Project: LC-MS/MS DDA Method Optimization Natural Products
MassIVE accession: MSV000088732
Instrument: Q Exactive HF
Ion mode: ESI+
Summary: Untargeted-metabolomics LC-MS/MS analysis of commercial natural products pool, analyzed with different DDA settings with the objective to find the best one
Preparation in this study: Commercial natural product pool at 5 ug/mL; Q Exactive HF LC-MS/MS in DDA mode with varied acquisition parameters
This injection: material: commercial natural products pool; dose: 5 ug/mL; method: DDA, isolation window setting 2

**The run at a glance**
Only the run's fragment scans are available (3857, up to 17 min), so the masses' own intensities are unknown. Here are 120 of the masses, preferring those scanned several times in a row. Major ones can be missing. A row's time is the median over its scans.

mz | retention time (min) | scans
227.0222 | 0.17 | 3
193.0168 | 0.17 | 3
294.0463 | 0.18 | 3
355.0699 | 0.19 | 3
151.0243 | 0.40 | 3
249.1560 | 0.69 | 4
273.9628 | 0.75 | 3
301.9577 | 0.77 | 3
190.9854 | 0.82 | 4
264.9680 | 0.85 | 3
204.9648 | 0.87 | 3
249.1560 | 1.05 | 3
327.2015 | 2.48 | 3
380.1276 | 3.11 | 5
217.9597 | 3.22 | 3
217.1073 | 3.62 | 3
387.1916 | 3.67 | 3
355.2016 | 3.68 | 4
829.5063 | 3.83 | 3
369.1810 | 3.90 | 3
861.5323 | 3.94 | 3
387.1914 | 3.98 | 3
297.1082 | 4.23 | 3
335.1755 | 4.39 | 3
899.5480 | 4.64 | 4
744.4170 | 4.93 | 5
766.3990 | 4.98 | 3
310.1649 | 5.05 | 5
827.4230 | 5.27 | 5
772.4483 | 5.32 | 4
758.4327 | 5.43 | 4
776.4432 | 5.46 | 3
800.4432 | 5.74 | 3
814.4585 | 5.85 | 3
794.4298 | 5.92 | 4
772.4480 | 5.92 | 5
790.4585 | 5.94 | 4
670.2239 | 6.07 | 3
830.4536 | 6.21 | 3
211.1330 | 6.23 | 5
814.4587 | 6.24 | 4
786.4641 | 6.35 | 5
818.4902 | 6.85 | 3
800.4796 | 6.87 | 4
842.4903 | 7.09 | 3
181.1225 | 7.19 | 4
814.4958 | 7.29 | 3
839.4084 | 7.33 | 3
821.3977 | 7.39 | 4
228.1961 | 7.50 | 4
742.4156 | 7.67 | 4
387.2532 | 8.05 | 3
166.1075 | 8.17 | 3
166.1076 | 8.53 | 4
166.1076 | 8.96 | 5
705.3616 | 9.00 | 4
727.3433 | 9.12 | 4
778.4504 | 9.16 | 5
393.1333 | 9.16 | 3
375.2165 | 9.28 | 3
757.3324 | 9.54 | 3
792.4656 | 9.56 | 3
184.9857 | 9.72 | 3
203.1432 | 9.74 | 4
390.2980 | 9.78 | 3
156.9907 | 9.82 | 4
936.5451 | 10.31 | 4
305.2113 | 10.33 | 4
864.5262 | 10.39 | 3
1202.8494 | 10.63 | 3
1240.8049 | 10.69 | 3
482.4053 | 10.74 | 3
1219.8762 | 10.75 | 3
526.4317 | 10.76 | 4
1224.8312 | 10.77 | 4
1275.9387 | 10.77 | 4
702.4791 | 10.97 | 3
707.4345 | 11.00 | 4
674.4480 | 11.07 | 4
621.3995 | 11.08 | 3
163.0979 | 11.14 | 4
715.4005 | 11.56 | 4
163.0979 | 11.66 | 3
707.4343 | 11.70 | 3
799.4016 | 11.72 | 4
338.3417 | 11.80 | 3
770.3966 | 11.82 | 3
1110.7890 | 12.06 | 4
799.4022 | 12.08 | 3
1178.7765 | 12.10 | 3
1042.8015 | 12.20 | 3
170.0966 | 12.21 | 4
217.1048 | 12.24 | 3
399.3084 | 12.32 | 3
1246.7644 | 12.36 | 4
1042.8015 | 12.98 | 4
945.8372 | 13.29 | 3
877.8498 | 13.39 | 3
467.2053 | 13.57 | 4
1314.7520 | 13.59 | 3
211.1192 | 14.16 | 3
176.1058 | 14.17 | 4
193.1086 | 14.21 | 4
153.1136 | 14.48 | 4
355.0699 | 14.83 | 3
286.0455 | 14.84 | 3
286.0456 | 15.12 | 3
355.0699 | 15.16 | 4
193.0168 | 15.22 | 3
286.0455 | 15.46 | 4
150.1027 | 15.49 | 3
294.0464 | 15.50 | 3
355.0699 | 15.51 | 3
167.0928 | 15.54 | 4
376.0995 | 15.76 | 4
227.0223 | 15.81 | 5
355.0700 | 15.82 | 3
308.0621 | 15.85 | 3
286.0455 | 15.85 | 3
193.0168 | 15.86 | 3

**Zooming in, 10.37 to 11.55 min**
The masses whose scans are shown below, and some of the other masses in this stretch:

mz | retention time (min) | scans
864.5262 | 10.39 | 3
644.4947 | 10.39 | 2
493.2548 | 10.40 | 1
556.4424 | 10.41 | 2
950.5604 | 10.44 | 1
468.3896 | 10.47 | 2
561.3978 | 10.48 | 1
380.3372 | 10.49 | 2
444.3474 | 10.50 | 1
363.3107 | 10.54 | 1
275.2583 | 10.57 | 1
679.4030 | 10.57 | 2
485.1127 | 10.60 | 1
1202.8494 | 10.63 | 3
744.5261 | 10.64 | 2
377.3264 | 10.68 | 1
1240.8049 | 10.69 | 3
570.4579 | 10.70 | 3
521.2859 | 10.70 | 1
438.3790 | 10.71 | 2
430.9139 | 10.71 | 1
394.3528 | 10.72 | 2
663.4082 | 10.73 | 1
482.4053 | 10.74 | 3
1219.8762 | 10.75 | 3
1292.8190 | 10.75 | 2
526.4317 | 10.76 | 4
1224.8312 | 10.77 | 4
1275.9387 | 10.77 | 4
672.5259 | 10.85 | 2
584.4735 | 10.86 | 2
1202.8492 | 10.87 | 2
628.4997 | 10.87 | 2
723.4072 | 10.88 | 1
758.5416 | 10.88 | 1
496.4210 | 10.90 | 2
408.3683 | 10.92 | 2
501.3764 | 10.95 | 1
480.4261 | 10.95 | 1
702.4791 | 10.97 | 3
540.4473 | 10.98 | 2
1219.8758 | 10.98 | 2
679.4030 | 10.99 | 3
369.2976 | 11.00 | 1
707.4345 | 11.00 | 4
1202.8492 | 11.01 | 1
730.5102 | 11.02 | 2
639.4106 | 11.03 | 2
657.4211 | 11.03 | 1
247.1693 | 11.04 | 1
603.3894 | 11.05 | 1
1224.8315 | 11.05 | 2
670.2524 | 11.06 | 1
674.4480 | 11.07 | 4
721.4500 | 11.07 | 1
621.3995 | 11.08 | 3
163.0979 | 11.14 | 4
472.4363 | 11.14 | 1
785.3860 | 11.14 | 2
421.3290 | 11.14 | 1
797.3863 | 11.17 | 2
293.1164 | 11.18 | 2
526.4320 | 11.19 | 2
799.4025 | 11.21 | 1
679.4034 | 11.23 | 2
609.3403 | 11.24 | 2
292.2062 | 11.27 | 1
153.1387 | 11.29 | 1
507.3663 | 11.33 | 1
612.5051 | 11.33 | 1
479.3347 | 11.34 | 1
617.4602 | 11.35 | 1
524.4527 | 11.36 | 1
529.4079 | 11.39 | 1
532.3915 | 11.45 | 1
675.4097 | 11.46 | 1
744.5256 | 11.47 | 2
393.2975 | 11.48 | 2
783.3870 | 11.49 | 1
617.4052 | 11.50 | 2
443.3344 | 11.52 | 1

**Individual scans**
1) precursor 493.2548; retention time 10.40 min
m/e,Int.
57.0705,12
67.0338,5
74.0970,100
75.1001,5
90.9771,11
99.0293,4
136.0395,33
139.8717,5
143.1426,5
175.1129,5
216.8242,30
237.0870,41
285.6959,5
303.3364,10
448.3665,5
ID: Tentatively CCCCC1C(=O)OC(C)C(NC(=O)c2cccc(N)c2O)C(=O)OC(C)C1OC(=O)CC(C)C or a related isomer (C25H36N2O8, [M+H]+). Class: Carboxylic acids and derivatives. A better scan would help confirm this.
Assigned peaks: 237.0870 C11H13N2O4+; 175.1129 C12H15O+; 143.1426 C9H19O+; 136.0395 C7H6NO2+; 74.0970 C4H12N+; 57.0705 C4H9+
Structure candidates for C25H36N2O8 [M+H]+, most likely first: CCCCC1C(=O)OC(C)C(NC(=O)c2cccc(N)c2O)C(=O)OC(C)C1OC(=O)CC(C)C 0.35; CCCCC1C(=O)OC(C)C(NC(=O)c2cccc(N)c2O)C(=O)OC(C)C1OC(=O)C(C)CC (in silico) 0.03; other 0.62

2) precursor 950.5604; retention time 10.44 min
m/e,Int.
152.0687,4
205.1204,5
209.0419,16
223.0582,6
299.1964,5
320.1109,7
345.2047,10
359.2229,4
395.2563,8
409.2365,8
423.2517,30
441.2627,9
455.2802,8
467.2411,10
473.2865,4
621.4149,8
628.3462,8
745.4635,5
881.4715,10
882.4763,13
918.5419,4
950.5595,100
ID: Ion C52H81NNaO13+, likely [M+Na]+ of C52H81NO13; structure open.
Assigned peaks: 950.5595 C52H81NNaO13+ precursor; 745.4635 C38H67NO13+•; 628.3462 C33H51NNaO9+; 467.2411 C26H36NaO6+; 455.2802 C28H39O5+; 441.2627 C25H38NaO5+; 423.2517 C25H36NaO4+; 409.2365 C24H34NaO4+; 395.2563 C24H36NaO3+; 359.2229 C22H31O4+; 345.2047 C19H30NaO4+; 320.1109 C14H19NNaO6+; 223.0582 C9H12NaO5+; 209.0419 C8H10NaO5+; 205.1204 C11H18NaO2+; 152.0687 C6H11NNaO2+
Structure candidates for C52H81NO13 [M+Na]+, most likely first: COC1CC2CCC(C)C(O)(O2)C(=O)C(=O)N2CCCCC2C(=O)OC(C(C)CC2CCC(O)C(OC)C2)CC(=O)C(C)C=C(C)C(OC)C(OC)C(=O)C(C)CC(C)C=CC=CC=C1C 0.05; COC1CC2CCC(C)C(O)(O2)C(=O)C(=O)N2CCCCC2C(=O)OC(C(C)CC2CCC(O)C(OC)C2)CC(=O)C(C)=CC(C)C(O)C(OC)C(=O)C(C)CCC(C)C=CC=CC=C1C 0.04; Homorapamycin B, CCC1C=CC=CC=C(C)C(OC)CC2CCC(C)C(O)(O2)C(=O)C(=O)N2CCCCC2C(=O)OC(C(C)CC2CCC(O)C(OC)C2)CC(=O)C(C)C=C(C)C(O)C(OC)C(=O)C(C)C1 0.03; other 0.88

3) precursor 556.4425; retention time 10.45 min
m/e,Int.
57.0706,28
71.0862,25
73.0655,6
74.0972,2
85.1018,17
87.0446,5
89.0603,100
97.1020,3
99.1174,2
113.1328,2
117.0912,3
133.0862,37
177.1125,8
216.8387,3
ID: [M+NH4]+ of C28H58O9; probably Octaethylene glycol monododecyl ether, CCCCCCCCCCCCOCCOCCOCCOCCOCCOCCOCCOCCO or a near isomer.
Assigned peaks: 177.1125 C8H17O4+; 133.0862 C6H13O3+; 89.0603 C4H9O2+; 87.0446 C4H7O2+; 85.1018 C6H13+; 73.0655 C4H9O+; 71.0862 C5H11+; 57.0706 C4H9+

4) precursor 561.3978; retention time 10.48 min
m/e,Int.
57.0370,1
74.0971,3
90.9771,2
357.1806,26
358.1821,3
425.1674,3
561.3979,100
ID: Appears at about the same time as scan 3, and the two masses fit one molecule, C28H58O9, as [M+NH4]+ there and [M+Na]+ here. The ion is then C28H58NaO9+.

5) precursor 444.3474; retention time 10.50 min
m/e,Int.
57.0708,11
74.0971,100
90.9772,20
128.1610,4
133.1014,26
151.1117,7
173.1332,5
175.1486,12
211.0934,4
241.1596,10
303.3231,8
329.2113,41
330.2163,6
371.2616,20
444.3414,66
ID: Fragments with one fitting formula: 151.1117 C10H15O+, 133.1014 C10H13+.

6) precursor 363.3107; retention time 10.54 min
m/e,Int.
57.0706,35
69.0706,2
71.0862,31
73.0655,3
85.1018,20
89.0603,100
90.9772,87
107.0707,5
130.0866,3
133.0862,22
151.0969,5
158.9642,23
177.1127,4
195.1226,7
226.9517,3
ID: Tentatively 3,6,9,12-Tetraoxatetracosan-1-ol, CCCCCCCCCCCCOCCOCCOCCOCCO or a related isomer (C20H42O5, [M+H]+). Class: Organooxygen compounds.
Assigned peaks: 195.1226 C8H19O5+; 151.0969 C6H15O4+; 107.0707 C4H11O3+; 85.1018 C6H13+; 71.0862 C5H11+; 57.0706 C4H9+

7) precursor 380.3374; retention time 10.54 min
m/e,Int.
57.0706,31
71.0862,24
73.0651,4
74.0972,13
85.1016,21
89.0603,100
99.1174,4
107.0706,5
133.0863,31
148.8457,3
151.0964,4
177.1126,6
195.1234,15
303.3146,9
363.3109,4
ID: Comes out with scan 6, and together they fit one molecule, C20H42O5, as [M+H]+ there and [M+NH4]+ here. [M+NH4]+ of C20H42O5; probably 3,6,9,12-Tetraoxatetracosan-1-ol, CCCCCCCCCCCCOCCOCCOCCOCCO or a near isomer.
Assigned peaks: 363.3109 C20H43O5+ loss of NH3; 195.1234 C8H19O5+; 151.0964 C6H15O4+; 107.0706 C4H11O3+; 85.1016 C6H13+; 73.0651 C4H9O+; 71.0862 C5H11+; 57.0706 C4H9+

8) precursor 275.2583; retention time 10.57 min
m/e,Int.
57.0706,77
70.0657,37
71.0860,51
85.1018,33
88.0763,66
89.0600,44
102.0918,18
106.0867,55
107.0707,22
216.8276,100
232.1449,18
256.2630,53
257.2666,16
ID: Fragments with one fitting formula: 107.0707 C4H11O3+, 89.0600 C4H9O2+, 71.0860 C5H11+. Often a marker: 89.0600 (polyethylene glycol unit); isomers are possible.

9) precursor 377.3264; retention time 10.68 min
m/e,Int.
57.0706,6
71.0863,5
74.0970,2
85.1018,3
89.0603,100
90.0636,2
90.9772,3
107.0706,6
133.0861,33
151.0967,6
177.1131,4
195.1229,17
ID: Tentatively 2-[2-[2-(2-tridecoxyethoxy)ethoxy]ethoxy]ethanol, CCCCCCCCCCCCCOCCOCCOCCOCCO or a related isomer (C21H44O5, [M+H]+). Class: Organooxygen compounds.
Assigned peaks: 195.1229 C8H19O5+; 151.0967 C6H15O4+; 107.0706 C4H11O3+; 71.0863 C5H11+; 57.0706 C4H9+

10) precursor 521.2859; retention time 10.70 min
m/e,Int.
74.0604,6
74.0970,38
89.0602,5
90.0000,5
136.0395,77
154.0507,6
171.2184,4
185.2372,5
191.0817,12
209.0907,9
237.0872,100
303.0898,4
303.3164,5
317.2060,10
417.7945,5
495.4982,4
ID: Tentatively CCCCCCC1C(=O)OC(C)C(NC(=O)c2cccc(N)c2O)C(=O)OC(C)C1OC(=O)CC(C)C or a related isomer (C27H40N2O8, [M+H]+). Class: Carboxylic acids and derivatives.
Assigned peaks: 237.0872 C11H13N2O4+; 191.0817 C10H11N2O2+; 154.0507 C7H8NO3+; 136.0395 C7H6NO2+; 74.0970 C4H12N+; 74.0604 C3H8NO+
Structure candidates for C27H40N2O8 [M+H]+, most likely first: CCCCCCC1C(=O)OC(C)C(NC(=O)c2cccc(N)c2O)C(=O)OC(C)C1OC(=O)CC(C)C 0.17; Deformylated antimycin A1a, CCCCCCC1C(=O)OC(C)C(NC(=O)c2cccc(N)c2O)C(=O)OC(C)C1OC(=O)C(C)CC 0.05; other 0.78

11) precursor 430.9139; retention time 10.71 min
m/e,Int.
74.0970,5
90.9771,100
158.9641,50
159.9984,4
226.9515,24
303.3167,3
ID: Likely salt cluster ion.

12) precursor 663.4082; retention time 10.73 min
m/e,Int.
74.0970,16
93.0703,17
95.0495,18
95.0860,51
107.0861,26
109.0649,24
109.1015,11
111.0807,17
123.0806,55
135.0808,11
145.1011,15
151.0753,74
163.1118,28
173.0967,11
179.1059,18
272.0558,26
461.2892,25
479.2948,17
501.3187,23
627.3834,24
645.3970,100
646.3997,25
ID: Tentative composition C35H60NaO10+. A better scan would help confirm this.
Assigned peaks: 645.3970 C35H58NaO9+ loss of H2O; 501.3187 C28H46NaO6+; 173.0967 C12H13O+; 163.1118 C11H15O+; 151.0753 C9H11O2+; 145.1011 C11H13+; 135.0808 C9H11O+; 123.0806 C8H11O+; 111.0807 C7H11O+; 109.1015 C8H13+; 109.0649 C7H9O+; 107.0861 C8H11+; 95.0860 C7H11+; 95.0495 C6H7O+; 93.0703 C7H9+

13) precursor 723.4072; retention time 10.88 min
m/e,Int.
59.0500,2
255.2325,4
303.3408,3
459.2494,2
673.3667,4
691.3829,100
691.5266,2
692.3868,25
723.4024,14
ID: Tentative composition C40H60NaO10+. A better scan would help confirm this.
Assigned peaks: 723.4024 C40H60NaO10+ precursor; 691.3829 C39H56NaO9+ loss of CH4O

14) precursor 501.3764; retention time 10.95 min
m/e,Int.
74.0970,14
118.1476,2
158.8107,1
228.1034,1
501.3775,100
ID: The ion is C26H54NaO7+. This ion alone may not settle the call.

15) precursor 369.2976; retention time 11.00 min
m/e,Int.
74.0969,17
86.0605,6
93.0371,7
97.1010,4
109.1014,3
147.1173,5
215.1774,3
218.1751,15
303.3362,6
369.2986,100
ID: The ion is C20H42NaO4+. This ion alone may not settle the call.

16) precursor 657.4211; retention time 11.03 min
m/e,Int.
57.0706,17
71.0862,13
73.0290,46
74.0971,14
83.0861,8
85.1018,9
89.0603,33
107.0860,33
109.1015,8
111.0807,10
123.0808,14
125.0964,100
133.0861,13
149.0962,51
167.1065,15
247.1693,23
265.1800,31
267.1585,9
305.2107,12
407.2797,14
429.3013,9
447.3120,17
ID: Tentatively Monensin B, COC(C(C)C(=O)O)C(C)C1OC2(CCC(C)(C3CCC(C)(C4OC(C5OC(O)(CO)C(C)CC5C)CC4C)O3)O2)CC(O)C1C or a related isomer (C35H60O11, [M+H]+). Class: Fatty Acyls.
Assigned peaks: 447.3120 C27H43O5+; 407.2797 C24H39O5+; 305.2107 C19H29O3+; 267.1585 C15H23O4+; 265.1800 C16H25O3+; 247.1693 C16H23O2+; 167.1065 C10H15O2+; 149.0962 C10H13O+; 133.0861 C6H13O3+; 125.0964 C8H13O+; 123.0808 C8H11O+; 111.0807 C7H11O+; 109.1015 C8H13+; 107.0860 C8H11+; 89.0603 C4H9O2+; 85.1018 C6H13+; 83.0861 C6H11+; 73.0290 C3H5O2+; 71.0862 C5H11+; 57.0706 C4H9+
Structure candidates for C35H60O11 [M+H]+, most likely first: Monensin B, COC(C(C)C(=O)O)C(C)C1OC2(CCC(C)(C3CCC(C)(C4OC(C5OC(O)(CO)C(C)CC5C)CC4C)O3)O2)CC(O)C1C 0.28; CCC1(C2OC(C3OC(O)(CO)C(C)CC3C)CC2C)CCC(C2(C)CCC3(CC(O)C(C)C(C(C)C(O)C(C)C(=O)O)O3)O2)O1 0.03; other 0.69

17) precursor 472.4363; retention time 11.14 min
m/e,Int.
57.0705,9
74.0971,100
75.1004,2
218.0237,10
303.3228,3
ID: Tentative composition C28H58NO4+.
Assigned peaks: 74.0971 C4H12N+; 57.0705 C4H9+

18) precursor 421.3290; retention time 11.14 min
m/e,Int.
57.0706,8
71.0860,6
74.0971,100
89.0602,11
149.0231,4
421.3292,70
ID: Fragments with one fitting formula: 89.0602 C4H9O2+, 71.0860 C5H11+.

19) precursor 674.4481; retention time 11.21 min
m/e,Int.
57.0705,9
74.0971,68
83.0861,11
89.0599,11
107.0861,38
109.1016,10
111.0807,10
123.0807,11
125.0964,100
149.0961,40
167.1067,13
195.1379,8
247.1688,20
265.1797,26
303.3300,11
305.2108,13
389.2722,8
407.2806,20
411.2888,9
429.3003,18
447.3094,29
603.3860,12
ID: Elutes with scan 16, and the two masses fit one molecule, C35H60O11, as [M+H]+ there and [M+NH4]+ here. The ion is then C35H64NO11+.
Assigned peaks: 407.2806 C24H39O5+; 305.2108 C19H29O3+; 265.1797 C16H25O3+; 247.1688 C16H23O2+; 195.1379 C12H19O2+; 167.1067 C10H15O2+; 149.0961 C10H13O+; 125.0964 C8H13O+; 123.0807 C8H11O+; 111.0807 C7H11O+; 109.1016 C8H13+; 107.0861 C8H11+; 89.0599 C4H9O2+; 83.0861 C6H11+; 57.0705 C4H9+

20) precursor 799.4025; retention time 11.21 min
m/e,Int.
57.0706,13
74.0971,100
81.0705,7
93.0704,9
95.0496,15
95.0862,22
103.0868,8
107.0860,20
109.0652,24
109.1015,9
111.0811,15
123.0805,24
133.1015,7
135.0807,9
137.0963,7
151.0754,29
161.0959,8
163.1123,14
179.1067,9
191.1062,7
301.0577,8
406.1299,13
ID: Tentative composition C42H59N2O13+.
Assigned peaks: 406.1299 C23H20NO6+; 191.1062 C12H15O2+; 179.1067 C11H15O2+; 163.1123 C11H15O+; 161.0959 C11H13O+; 151.0754 C9H11O2+; 137.0963 C9H13O+; 135.0807 C9H11O+; 133.1015 C10H13+; 123.0805 C8H11O+; 111.0811 C7H11O+; 109.1015 C8H13+; 109.0652 C7H9O+; 107.0860 C8H11+; 103.0868 C4H11N2O+; 95.0862 C7H11+; 95.0496 C6H7O+; 93.0704 C7H9+; 81.0705 C6H9+; 74.0971 C4H12N+; 57.0706 C4H9+

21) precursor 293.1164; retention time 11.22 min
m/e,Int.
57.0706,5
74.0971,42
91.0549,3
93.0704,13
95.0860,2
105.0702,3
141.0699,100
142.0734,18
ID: Fragments with one fitting formula: 141.0699 C11H9+, 93.0704 C7H9+.

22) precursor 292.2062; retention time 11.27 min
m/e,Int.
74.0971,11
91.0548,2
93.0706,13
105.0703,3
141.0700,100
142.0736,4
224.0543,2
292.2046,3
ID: [M+H]+ of C21H25N; probably Terbinafine, CN(CC=CC#CC(C)(C)C)Cc1cccc2ccccc12 or a near isomer. Class: Naphthalenes.
Assigned peaks: 292.2046 C21H26N+ precursor; 141.0700 C11H9+; 93.0706 C7H9+; 74.0971 C4H12N+
Structure candidates for C21H25N [M+H]+, most likely first: Terbinafine, CN(CC=CC#CC(C)(C)C)Cc1cccc2ccccc12 0.39; C=CC#CC(CCCC)N(C)Cc1cccc2ccccc12 0.04; CN(CC=CC#CC(C)(C)C)Cc1ccc2ccccc2c1 0.04; other 0.53

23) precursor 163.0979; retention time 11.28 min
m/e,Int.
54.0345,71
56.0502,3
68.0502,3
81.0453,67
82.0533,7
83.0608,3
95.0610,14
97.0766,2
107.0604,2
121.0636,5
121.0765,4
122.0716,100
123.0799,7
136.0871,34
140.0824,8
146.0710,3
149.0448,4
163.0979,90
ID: The ion is C8H11N4+.
Assigned peaks: 163.0979 C8H11N4+ precursor; 136.0871 C7H10N3+ loss of HCN; 122.0716 C6H8N3+ loss of C2H3N; 121.0765 C7H9N2+ loss of CH2N2; 95.0610 C5H7N2+ loss of C3H4N2; 81.0453 C4H5N2+ loss of C4H6N2; 54.0345 C3H4N+

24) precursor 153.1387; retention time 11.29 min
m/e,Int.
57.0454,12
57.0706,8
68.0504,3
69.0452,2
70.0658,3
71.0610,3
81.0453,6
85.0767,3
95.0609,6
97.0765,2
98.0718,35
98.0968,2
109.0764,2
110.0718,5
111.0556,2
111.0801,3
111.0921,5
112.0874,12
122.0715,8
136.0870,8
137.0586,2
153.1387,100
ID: The ion is C9H17N2+. A better scan would help confirm this.

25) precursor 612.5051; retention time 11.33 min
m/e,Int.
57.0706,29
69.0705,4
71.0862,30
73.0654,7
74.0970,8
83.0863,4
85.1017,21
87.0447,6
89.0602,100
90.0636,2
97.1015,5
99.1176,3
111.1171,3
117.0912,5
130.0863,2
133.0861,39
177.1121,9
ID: Tentatively CCCCCCCCCCCCOCCOCCOCCOCCOCCOCCOCCOCCOCCCC or a related isomer (C32H66O9, [M+NH4]+). Class: Organooxygen compounds.
Assigned peaks: 117.0912 C6H13O2+; 97.1015 C7H13+; 87.0447 C4H7O2+; 85.1017 C6H13+; 83.0863 C6H11+; 73.0654 C4H9O+; 71.0862 C5H11+; 57.0706 C4H9+

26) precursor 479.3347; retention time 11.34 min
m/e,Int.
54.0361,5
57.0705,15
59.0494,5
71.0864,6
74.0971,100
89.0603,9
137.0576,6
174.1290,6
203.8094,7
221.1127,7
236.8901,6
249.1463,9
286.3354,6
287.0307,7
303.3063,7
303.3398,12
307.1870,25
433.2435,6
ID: Fragments with one fitting formula: 89.0603 C4H9O2+, 59.0494 C3H7O+.

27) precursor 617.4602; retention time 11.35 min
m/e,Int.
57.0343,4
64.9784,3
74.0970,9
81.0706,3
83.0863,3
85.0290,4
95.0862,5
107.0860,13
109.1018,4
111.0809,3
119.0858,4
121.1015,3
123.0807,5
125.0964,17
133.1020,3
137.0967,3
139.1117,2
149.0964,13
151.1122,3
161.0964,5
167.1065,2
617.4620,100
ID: Comes out with scan 25, and together they fit one molecule, C32H66O9, as [M+NH4]+ there and [M+Na]+ here. That would make the ion C32H66NaO9+.
Assigned peaks: 617.4620 C32H66NaO9+ precursor; 167.1065 C10H15O2+; 161.0964 C11H13O+; 151.1122 C10H15O+; 149.0964 C10H13O+; 139.1117 C9H15O+; 137.0967 C9H13O+; 133.1020 C10H13+; 125.0964 C8H13O+; 123.0807 C8H11O+; 121.1015 C9H13+; 119.0858 C9H11+; 111.0809 C7H11O+; 109.1018 C8H13+; 107.0860 C8H11+; 95.0862 C7H11+; 85.0290 C4H5O2+; 83.0863 C6H11+; 81.0706 C6H9+; 57.0343 C3H5O+

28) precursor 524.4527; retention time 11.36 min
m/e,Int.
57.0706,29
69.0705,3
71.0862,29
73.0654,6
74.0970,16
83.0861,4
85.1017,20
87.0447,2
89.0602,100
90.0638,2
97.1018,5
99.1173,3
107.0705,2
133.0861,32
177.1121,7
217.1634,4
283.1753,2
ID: Tentatively CCCCCCCCCCCCCCCCOCCOCCOCCOCCOCCOCCO or a related isomer (C28H58O7, [M+NH4]+).
Assigned peaks: 97.1018 C7H13+; 85.1017 C6H13+; 73.0654 C4H9O+; 71.0862 C5H11+; 57.0706 C4H9+

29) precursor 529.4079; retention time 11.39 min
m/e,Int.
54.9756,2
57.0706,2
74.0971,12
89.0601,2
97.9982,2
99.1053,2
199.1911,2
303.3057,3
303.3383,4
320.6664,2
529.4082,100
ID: Elutes with scan 28, and the two masses fit one molecule, C28H58O7, as [M+NH4]+ there and [M+Na]+ here. So this ion is probably C28H58NaO7+.

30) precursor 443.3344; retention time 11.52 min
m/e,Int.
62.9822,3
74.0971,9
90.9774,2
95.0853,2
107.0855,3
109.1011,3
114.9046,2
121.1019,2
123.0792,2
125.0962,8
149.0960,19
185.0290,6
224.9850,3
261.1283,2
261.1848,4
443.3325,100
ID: Fragments with one fitting formula: 149.0960 C10H13O+, 125.0962 C8H13O+, 109.1011 C8H13+, 107.0855 C8H11+, 95.0853 C7H11+.

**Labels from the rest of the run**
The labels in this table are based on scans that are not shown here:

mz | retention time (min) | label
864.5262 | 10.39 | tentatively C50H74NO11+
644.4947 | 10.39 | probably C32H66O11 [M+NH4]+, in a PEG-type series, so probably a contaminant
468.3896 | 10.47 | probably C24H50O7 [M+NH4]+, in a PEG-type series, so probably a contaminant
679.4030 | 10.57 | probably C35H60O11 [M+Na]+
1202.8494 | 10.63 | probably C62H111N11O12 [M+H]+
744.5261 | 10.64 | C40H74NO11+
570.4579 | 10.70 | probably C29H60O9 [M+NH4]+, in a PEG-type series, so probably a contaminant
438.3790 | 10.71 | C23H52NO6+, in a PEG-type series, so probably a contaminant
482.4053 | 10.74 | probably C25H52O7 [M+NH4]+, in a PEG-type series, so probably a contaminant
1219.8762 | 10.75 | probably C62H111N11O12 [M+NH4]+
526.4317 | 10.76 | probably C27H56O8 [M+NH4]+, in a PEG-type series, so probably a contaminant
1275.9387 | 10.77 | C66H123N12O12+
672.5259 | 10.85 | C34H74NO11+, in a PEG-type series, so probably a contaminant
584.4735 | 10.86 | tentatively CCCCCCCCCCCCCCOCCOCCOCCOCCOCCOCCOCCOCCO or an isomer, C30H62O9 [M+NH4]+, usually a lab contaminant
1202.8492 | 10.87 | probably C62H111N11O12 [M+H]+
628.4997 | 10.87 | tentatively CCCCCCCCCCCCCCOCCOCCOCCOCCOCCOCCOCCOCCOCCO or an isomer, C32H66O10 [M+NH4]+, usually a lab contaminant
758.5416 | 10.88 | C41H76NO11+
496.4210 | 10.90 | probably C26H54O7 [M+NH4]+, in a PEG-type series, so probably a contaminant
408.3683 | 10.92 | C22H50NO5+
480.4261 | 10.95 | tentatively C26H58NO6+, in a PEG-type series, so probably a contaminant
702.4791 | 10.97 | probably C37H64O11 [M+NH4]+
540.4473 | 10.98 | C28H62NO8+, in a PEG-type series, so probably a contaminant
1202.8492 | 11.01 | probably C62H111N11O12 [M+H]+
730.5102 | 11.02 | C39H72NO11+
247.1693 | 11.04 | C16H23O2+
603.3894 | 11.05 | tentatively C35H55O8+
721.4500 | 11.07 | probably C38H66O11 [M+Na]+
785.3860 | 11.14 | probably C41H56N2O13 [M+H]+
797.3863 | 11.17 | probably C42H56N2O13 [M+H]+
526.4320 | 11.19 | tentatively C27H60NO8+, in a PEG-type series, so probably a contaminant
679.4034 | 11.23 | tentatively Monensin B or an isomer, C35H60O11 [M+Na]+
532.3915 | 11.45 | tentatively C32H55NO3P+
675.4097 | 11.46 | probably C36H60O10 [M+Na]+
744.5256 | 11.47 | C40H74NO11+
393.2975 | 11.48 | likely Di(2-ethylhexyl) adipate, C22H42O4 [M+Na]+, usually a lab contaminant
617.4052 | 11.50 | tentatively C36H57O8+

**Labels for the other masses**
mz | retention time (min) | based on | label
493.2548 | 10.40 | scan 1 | tentatively CCCCC1C(=O)OC(C)C(NC(=O)c2cccc(N)c2O)C(=O)OC(C)C1OC(=O)CC(C)C or an isomer, C25H36N2O8 [M+H]+
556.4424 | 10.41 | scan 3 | likely Octaethylene glycol monododecyl ether or an isomer, C28H58O9 [M+NH4]+, usually a lab contaminant
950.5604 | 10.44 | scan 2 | probably C52H81NO13 [M+Na]+
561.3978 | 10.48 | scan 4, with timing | probably [M+Na]+ of the molecule that gives 556.4424 (likely Octaethylene glycol monododecyl ether or an isomer), usually a lab contaminant
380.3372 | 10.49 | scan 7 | likely 3,6,9,12-Tetraoxatetracosan-1-ol or an isomer, C20H42O5 [M+NH4]+, usually a lab contaminant
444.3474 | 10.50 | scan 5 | unknown
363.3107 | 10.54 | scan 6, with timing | probably [M+H]+ of the molecule that gives 380.3372 (likely 3,6,9,12-Tetraoxatetracosan-1-ol or an isomer), usually a lab contaminant
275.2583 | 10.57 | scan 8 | unknown
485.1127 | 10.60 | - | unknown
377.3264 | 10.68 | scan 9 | tentatively 2-[2-[2-(2-tridecoxyethoxy)ethoxy]ethoxy]ethanol or an isomer, C21H44O5 [M+H]+, usually a lab contaminant
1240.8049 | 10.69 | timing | probably [M+K]+ of the molecule that gives 1202.8494 (C62H111N11O12)
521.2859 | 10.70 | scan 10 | tentatively CCCCCCC1C(=O)OC(C)C(NC(=O)c2cccc(N)c2O)C(=O)OC(C)C1OC(=O)CC(C)C or an isomer, C27H40N2O8 [M+H]+
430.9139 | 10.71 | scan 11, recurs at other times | probably a salt cluster ion (perhaps background, or a peak's tail)
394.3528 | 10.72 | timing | probably [M+NH4]+ of the molecule that gives 377.3264 (C21H44O5), usually a lab contaminant
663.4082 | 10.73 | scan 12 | tentatively C35H60NaO10+
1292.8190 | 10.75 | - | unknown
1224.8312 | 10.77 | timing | probably [M+Na]+ of the molecule that gives 1219.8762 (C62H111N11O12)
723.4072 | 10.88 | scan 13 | tentatively C40H60NaO10+
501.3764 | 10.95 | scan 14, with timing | probably [M+Na]+ of the molecule that gives 496.4210 (C26H54O7), in a PEG-type series, so probably a contaminant
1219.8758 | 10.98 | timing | probably [M+NH4]+ of the molecule that gives 1202.8492 (C62H111N11O12)
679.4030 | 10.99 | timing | probably [M+Na]+ of the molecule that gives 657.4211 (tentatively Monensin B or an isomer)
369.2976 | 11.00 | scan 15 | probably C20H42NaO4+
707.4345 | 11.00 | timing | probably [M+Na]+ of the molecule that gives 702.4791 (C37H64O11)
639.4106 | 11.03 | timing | probably [M+H-H2O]+ of the molecule that gives 657.4211 (tentatively Monensin B or an isomer)
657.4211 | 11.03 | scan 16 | tentatively Monensin B or an isomer, C35H60O11 [M+H]+
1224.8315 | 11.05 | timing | probably [M+Na]+ of the molecule that gives 1202.8492 (C62H111N11O12)
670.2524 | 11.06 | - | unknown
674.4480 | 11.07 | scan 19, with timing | probably [M+NH4]+ of the molecule that gives 657.4211 (tentatively Monensin B or an isomer)
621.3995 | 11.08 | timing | probably [M+H-2H2O]+ of the molecule that gives 657.4211 (tentatively Monensin B or an isomer)
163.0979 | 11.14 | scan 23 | C8H11N4+
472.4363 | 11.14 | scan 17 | tentatively C28H58NO4+
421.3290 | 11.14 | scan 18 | unknown
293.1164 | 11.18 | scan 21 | unknown
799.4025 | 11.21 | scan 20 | tentatively C42H59N2O13+
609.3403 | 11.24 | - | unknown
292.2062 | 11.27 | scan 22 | likely Terbinafine or an isomer, C21H25N [M+H]+
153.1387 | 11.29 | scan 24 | probably C9H17N2+
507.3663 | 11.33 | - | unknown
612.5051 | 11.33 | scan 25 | tentatively CCCCCCCCCCCCOCCOCCOCCOCCOCCOCCOCCOCCOCCCC or an isomer, C32H66O9 [M+NH4]+, usually a lab contaminant
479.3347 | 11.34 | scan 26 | unknown
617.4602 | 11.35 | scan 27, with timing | probably [M+Na]+ of the molecule that gives 612.5051 (tentatively CCCCCCCCCCCCOCCOCCOCCOCCOCCOCCOCCOCCOCCCC or an isomer), usually a lab contaminant
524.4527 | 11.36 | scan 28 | tentatively CCCCCCCCCCCCCCCCOCCOCCOCCOCCOCCOCCO or an isomer, C28H58O7 [M+NH4]+, usually a lab contaminant
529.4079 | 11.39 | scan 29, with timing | probably [M+Na]+ of the molecule that gives 524.4527 (tentatively CCCCCCCCCCCCCCCCOCCOCCOCCOCCOCCOCCO or an isomer), usually a lab contaminant
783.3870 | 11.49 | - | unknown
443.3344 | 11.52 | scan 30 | unknown

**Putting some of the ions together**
- At 10.41 min, 2 masses probably come from one molecule, likely Octaethylene glycol monododecyl ether or an isomer (C28H58O9), usually a lab contaminant: 556.4424 [M+NH4]+ and 561.3978 [M+Na]+.
- At 10.49 min, 2 masses probably come from one molecule, likely 3,6,9,12-Tetraoxatetracosan-1-ol or an isomer (C20H42O5), usually a lab contaminant: 380.3372 [M+NH4]+ and 363.3107 [M+H]+.
- At 10.63 min, 2 masses probably come from one molecule, C62H111N11O12: 1202.8494 [M+H]+ and 1240.8049 [M+K]+.
- At 10.68 min, 2 masses probably come from one molecule, tentatively 2-[2-[2-(2-tridecoxyethoxy)ethoxy]ethoxy]ethanol or an isomer (C21H44O5), usually a lab contaminant: 377.3264 [M+H]+ and 394.3528 [M+NH4]+.
- At 10.75 min, 2 masses probably come from one molecule, C62H111N11O12: 1219.8762 [M+NH4]+ and 1224.8312 [M+Na]+.
- At 10.90 min, 2 masses probably come from one molecule, C26H54O7, in a PEG-type series, so probably a contaminant: 496.4210 [M+NH4]+ and 501.3764 [M+Na]+.
- At 10.97 min, 2 masses probably come from one molecule, C37H64O11: 702.4791 [M+NH4]+ and 707.4345 [M+Na]+.
- At 11.01 min, 3 masses probably come from one molecule, C62H111N11O12: 1202.8492 [M+H]+, 1224.8315 [M+Na]+ and 1219.8758 [M+NH4]+.
- At 11.03 min, 5 masses probably come from one molecule, tentatively Monensin B or an isomer (C35H60O11): 657.4211 [M+H]+, 679.4030 [M+Na]+, 674.4480 [M+NH4]+, 639.4106 [M+H-H2O]+ and 621.3995 [M+H-2H2O]+.
- At 11.33 min, 2 masses probably come from one molecule, tentatively CCCCCCCCCCCCOCCOCCOCCOCCOCCOCCOCCOCCOCCCC or an isomer (C32H66O9), usually a lab contaminant: 612.5051 [M+NH4]+ and 617.4602 [M+Na]+.
- At 11.36 min, 2 masses probably come from one molecule, tentatively CCCCCCCCCCCCCCCCOCCOCCOCCOCCOCCOCCO or an isomer (C28H58O7), usually a lab contaminant: 524.4527 [M+NH4]+ and 529.4079 [M+Na]+.